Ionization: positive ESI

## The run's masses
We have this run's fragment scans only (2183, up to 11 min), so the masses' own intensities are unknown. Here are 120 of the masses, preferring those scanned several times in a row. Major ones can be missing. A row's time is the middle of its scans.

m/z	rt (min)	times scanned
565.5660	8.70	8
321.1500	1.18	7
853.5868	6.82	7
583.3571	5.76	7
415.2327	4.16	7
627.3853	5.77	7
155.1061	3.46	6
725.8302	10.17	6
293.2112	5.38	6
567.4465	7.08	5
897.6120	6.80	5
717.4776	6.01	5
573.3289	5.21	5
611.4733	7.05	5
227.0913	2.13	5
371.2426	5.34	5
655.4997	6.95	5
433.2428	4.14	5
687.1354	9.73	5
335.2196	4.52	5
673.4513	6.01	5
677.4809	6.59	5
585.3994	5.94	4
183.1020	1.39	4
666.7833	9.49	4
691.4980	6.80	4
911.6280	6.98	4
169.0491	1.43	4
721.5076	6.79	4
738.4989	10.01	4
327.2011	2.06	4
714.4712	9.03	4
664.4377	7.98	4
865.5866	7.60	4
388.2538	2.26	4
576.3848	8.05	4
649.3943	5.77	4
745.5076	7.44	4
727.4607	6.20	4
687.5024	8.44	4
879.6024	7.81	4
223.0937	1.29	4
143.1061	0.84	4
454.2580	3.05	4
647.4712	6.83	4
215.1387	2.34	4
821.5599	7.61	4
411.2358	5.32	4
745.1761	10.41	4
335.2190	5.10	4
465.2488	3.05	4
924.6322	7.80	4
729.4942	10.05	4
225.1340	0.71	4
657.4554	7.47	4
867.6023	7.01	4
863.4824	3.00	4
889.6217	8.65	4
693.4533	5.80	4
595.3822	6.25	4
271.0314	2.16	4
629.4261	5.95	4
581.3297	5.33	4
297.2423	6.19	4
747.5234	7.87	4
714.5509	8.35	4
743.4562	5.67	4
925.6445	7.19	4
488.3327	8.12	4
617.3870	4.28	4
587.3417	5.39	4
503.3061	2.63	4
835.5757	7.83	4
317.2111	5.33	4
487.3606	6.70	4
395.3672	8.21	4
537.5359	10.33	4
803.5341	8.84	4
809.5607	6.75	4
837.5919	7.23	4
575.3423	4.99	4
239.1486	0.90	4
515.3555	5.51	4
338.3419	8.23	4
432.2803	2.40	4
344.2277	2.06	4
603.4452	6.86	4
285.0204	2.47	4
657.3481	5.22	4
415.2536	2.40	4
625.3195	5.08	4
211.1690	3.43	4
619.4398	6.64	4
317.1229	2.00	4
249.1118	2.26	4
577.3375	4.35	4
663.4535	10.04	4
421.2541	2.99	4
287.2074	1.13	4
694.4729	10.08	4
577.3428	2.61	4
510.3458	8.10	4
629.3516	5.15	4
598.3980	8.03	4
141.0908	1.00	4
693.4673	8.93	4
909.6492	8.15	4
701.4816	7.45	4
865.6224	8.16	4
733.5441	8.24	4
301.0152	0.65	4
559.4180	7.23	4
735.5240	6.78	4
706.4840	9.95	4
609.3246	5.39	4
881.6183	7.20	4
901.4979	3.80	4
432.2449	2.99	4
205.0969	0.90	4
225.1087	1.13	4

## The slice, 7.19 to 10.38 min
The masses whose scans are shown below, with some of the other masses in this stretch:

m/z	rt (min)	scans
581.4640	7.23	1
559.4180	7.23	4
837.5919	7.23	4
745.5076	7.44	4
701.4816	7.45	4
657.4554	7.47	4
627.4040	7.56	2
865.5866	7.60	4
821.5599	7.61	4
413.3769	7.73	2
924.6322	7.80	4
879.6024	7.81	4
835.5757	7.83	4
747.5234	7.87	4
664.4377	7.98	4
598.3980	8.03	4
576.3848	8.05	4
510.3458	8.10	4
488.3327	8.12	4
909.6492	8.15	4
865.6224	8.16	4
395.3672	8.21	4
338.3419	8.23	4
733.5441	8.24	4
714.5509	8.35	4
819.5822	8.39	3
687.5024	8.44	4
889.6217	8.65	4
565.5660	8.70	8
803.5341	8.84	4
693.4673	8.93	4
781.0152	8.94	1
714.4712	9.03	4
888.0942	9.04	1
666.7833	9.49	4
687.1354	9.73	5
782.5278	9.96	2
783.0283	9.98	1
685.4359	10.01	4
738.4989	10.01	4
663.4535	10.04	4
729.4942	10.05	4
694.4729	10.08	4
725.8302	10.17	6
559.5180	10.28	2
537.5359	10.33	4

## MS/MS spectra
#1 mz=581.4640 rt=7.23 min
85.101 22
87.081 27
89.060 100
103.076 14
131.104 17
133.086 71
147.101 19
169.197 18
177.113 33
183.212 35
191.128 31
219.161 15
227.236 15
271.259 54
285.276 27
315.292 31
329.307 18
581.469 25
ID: Best ion formula, uncertain: C31H65O9+. A better scan would help confirm this.

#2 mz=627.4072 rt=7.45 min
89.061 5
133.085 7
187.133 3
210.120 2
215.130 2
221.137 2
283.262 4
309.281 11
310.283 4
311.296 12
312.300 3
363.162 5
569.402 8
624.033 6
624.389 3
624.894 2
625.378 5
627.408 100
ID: Best ion formula, uncertain: C32H60NaO10+. A better scan would help confirm this.

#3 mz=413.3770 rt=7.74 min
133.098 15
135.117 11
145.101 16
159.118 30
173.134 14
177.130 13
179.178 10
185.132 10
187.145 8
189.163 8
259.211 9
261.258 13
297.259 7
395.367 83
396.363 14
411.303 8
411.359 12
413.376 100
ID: Composition C29H49O+; not identified further.
Chance of each structure for C29H48O [M+H]+:
- 4,4-dimethyl-8,14-cholestadien-3beta-ol, CC(C)CCCC(C)C1CC=C2C3=C(CCC21C)C1(C)CCC(O)C(C)(C)C1CC3: 11%
- not listed: 89%
Assigned peaks:
- 135.117 = C10H15+
- 145.101 = C11H13+
- 179.178 = C13H23+
- 185.132 = C14H17+
- 189.163 = C14H21+
- 261.258 = C19H33+
- 395.367 = C29H47+ loss of H2O
- 413.376 = C29H49O+ precursor

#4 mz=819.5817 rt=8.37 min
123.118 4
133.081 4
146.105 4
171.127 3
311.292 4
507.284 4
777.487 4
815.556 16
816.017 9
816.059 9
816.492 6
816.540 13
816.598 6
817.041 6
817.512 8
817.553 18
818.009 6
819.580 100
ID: Unassigned.

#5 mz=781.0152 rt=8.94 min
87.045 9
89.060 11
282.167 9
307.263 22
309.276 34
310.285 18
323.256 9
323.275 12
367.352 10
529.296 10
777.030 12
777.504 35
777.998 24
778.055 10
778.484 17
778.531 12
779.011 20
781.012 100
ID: Fragments with one fitting formula: 89.060 C4H9O2+. Often a marker: 89.060 (polyethylene glycol unit); isomers are possible.

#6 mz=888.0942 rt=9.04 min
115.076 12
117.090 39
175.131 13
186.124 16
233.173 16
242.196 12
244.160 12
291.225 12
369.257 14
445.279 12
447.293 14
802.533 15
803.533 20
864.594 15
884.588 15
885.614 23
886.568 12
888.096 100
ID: Fragments with one fitting formula: 115.076 C6H11O2+.

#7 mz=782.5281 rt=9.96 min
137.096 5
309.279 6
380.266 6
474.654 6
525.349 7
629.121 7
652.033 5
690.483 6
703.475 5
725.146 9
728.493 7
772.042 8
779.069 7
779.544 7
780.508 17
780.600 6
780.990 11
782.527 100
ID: Mass differences fit 3 H2O to 728.493. Fragments with one fitting formula: 137.096 C9H13O+.

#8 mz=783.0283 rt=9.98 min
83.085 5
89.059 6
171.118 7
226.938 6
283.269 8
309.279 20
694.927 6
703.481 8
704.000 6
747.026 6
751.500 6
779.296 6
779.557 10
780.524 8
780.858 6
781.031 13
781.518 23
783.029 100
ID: Fragments with one fitting formula: 89.059 C4H9O2+, 83.085 C6H11+. Often a marker: 89.059 (polyethylene glycol unit); isomers are possible.

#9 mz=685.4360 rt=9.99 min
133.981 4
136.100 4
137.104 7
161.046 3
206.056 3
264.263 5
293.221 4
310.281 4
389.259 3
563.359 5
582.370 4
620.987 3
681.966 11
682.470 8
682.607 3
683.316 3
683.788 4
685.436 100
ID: Composition C42H63NaO4P+; not identified further. Another ion of the same compound would help confirm this.

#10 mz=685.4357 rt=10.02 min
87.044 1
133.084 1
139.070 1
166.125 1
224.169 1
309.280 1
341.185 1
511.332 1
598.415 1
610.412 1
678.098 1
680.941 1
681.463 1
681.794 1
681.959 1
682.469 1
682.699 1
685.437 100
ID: Composition C42H63NaO4P+; not identified further. Another ion of the same compound would help confirm this.

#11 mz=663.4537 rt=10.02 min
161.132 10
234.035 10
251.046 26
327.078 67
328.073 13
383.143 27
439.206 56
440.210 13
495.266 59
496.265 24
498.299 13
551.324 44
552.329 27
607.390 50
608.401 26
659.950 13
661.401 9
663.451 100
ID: [M+H]+ of C42H63O4P, probably Tris(2,4-di-tert-butylphenyl)phosphate, CC(C)(C)c1ccc(OP(=O)(Oc2ccc(C(C)(C)C)cc2C(C)(C)C)Oc2ccc(C(C)(C)C)cc2C(C)(C)C)c(C(C)(C)C)c1.

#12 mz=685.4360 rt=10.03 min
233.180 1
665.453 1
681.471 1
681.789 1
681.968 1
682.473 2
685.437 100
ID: Elutes with scan 11, and together they fit one molecule, C42H63O4P, as [M+H]+ there and [M+Na]+ here. That would make the ion C42H63NaO4P+.

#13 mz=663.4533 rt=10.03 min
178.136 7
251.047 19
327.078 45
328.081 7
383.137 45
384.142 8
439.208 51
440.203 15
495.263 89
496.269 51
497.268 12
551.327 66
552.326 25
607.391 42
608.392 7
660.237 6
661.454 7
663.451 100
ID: [M+H]+ of C42H63O4P, probably Tris(2,4-di-tert-butylphenyl)phosphate, CC(C)(C)c1ccc(OP(=O)(Oc2ccc(C(C)(C)C)cc2C(C)(C)C)Oc2ccc(C(C)(C)C)cc2C(C)(C)C)c(C(C)(C)C)c1. Class: Organic phosphoric acids and derivatives.
Chance of each structure for C42H63O4P [M+H]+:
- Tris(2,4-di-tert-butylphenyl)phosphate, CC(C)(C)c1ccc(OP(=O)(Oc2ccc(C(C)(C)C)cc2C(C)(C)C)Oc2ccc(C(C)(C)C)cc2C(C)(C)C)c(C(C)(C)C)c1: 80%
- not listed: 20%
Assigned peaks:
- 251.047 = C12H12O4P+
- 495.263 = C30H40O4P+
- 551.327 = C34H48O4P+
- 607.391 = C38H56O4P+ loss of C4H8
- 663.451 = C42H64O4P+ precursor

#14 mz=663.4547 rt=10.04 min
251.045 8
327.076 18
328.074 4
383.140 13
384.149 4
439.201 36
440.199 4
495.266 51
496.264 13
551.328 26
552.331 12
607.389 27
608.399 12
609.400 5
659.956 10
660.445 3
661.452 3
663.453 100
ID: Level 3: C42H63O4P | [M+H]+ | Tris(2,4-di-tert-butylphenyl)phosphate or isomer | CC(C)(C)c1ccc(OP(=O)(Oc2ccc(C(C)(C)C)cc2C(C)(C)C)Oc2ccc(C(C)(C)C)cc2C(C)(C)C)c(C(C)(C)C)c1.
Assigned peaks:
- 327.076 = C18H16O4P+
- 383.140 = C22H24O4P+
- 439.201 = C26H32O4P+
- 495.266 = C30H40O4P+
- 551.328 = C34H48O4P+
- 607.389 = C38H56O4P+ loss of C4H8
- 608.399 = C38H57O4P+•
- 663.453 = C42H64O4P+ precursor

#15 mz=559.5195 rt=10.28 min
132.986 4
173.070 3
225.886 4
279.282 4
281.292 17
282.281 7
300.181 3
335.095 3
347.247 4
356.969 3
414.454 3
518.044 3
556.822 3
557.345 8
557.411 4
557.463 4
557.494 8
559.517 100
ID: Best ion formula, uncertain: C34H68N2NaO2+. Another ion of the same compound would help confirm this.

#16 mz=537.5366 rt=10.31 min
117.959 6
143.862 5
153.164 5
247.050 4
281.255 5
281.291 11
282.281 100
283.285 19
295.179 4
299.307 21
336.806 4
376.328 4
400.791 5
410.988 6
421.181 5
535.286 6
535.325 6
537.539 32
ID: Composition C34H69N2O2+; not identified further. A better scan would help confirm this.

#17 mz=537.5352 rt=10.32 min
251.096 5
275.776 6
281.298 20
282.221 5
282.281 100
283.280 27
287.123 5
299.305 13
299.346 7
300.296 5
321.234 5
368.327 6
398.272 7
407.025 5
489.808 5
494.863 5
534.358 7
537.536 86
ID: Best ion formula, uncertain: C34H69N2O2+.

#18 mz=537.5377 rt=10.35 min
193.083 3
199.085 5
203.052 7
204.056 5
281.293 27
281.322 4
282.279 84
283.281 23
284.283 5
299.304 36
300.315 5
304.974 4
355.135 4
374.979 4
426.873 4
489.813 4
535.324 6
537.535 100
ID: Tentatively N-[2-(hexadecanoylamino)ethyl]hexadecanamide, CCCCCCCCCCCCCCCC(=O)NCCNC(=O)CCCCCCCCCCCCCCC or a related isomer (C34H68N2O2, [M+H]+).
Assigned peaks:
- 281.293 = C18H37N2+
- 282.279 = C18H36NO+
- 299.304 = C18H39N2O+
- 537.535 = C34H69N2O2+ precursor

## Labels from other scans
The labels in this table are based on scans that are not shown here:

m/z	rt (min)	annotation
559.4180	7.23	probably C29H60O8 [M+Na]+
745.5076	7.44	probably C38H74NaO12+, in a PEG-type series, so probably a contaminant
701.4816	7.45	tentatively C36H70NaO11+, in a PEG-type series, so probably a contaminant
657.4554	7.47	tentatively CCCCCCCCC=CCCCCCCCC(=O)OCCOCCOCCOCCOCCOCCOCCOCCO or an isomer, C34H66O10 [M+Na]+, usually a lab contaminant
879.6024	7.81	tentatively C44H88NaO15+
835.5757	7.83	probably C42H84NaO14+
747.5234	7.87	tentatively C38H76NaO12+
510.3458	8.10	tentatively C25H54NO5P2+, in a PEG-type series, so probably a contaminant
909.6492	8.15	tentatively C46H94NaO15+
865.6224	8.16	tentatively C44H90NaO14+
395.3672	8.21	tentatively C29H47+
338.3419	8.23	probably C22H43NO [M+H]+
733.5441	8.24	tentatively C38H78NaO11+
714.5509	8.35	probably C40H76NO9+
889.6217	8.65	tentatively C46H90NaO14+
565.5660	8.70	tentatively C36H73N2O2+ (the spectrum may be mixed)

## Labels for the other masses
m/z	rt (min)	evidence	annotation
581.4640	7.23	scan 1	tentatively C31H65O9+
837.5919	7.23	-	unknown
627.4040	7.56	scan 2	tentatively C32H60NaO10+
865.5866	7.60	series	probably a PEG-type polymer or detergent, one of a series with steps of C2H4O
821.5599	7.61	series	probably a PEG-type polymer or detergent, one of a series with steps of C2H4O
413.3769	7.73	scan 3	C29H49O+
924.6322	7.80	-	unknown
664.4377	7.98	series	probably a PEG-type polymer or detergent, one of a series with steps of C2H4O
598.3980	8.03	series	probably a PEG-type polymer or detergent, one of a series with steps of C2H4O
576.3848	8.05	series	probably a PEG-type polymer or detergent, one of a series with steps of C2H4O
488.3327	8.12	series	probably a PEG-type polymer or detergent, one of a series with steps of C2H4O
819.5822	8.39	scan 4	unknown
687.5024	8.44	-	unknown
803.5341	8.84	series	probably a PEG-type polymer or detergent, one of a series with steps of C2H4O
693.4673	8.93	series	probably a PEG-type polymer or detergent, one of a series with steps of C2H4O
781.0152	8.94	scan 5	unknown
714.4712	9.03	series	probably a PEG-type polymer or detergent, one of a series with steps of C2H4O
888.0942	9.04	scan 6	unknown
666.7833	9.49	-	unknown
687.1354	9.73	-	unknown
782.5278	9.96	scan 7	unknown
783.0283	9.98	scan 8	unknown
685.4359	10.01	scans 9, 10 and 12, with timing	probably [M+Na]+ of the molecule that gives 663.4535 (likely Tris(2,4-di-tert-butylphenyl)phosphate), usually a lab contaminant
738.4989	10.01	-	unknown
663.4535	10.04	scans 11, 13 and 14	likely Tris(2,4-di-tert-butylphenyl)phosphate, C42H63O4P [M+H]+, usually a lab contaminant
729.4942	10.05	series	probably a PEG-type polymer or detergent, one of a series with steps of C2H4O
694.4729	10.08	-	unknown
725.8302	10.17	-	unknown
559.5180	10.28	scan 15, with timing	probably [M+Na]+ of the molecule that gives 537.5359 (tentatively N-[2-(hexadecanoylamino)ethyl]hexadecanamide or an isomer), usually a lab contaminant
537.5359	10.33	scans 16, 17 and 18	tentatively N-[2-(hexadecanoylamino)ethyl]hexadecanamide or an isomer, C34H68N2O2 [M+H]+, usually a lab contaminant

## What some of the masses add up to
- At 10.04 min, 2 masses probably come from one molecule, likely Tris(2,4-di-tert-butylphenyl)phosphate (C42H63O4P), usually a lab contaminant: 663.4535 [M+H]+ and 685.4359 [M+Na]+.
- At 10.33 min, 2 masses probably come from one molecule, tentatively N-[2-(hexadecanoylamino)ethyl]hexadecanamide or an isomer (C34H68N2O2), usually a lab contaminant: 537.5359 [M+H]+ and 559.5180 [M+Na]+.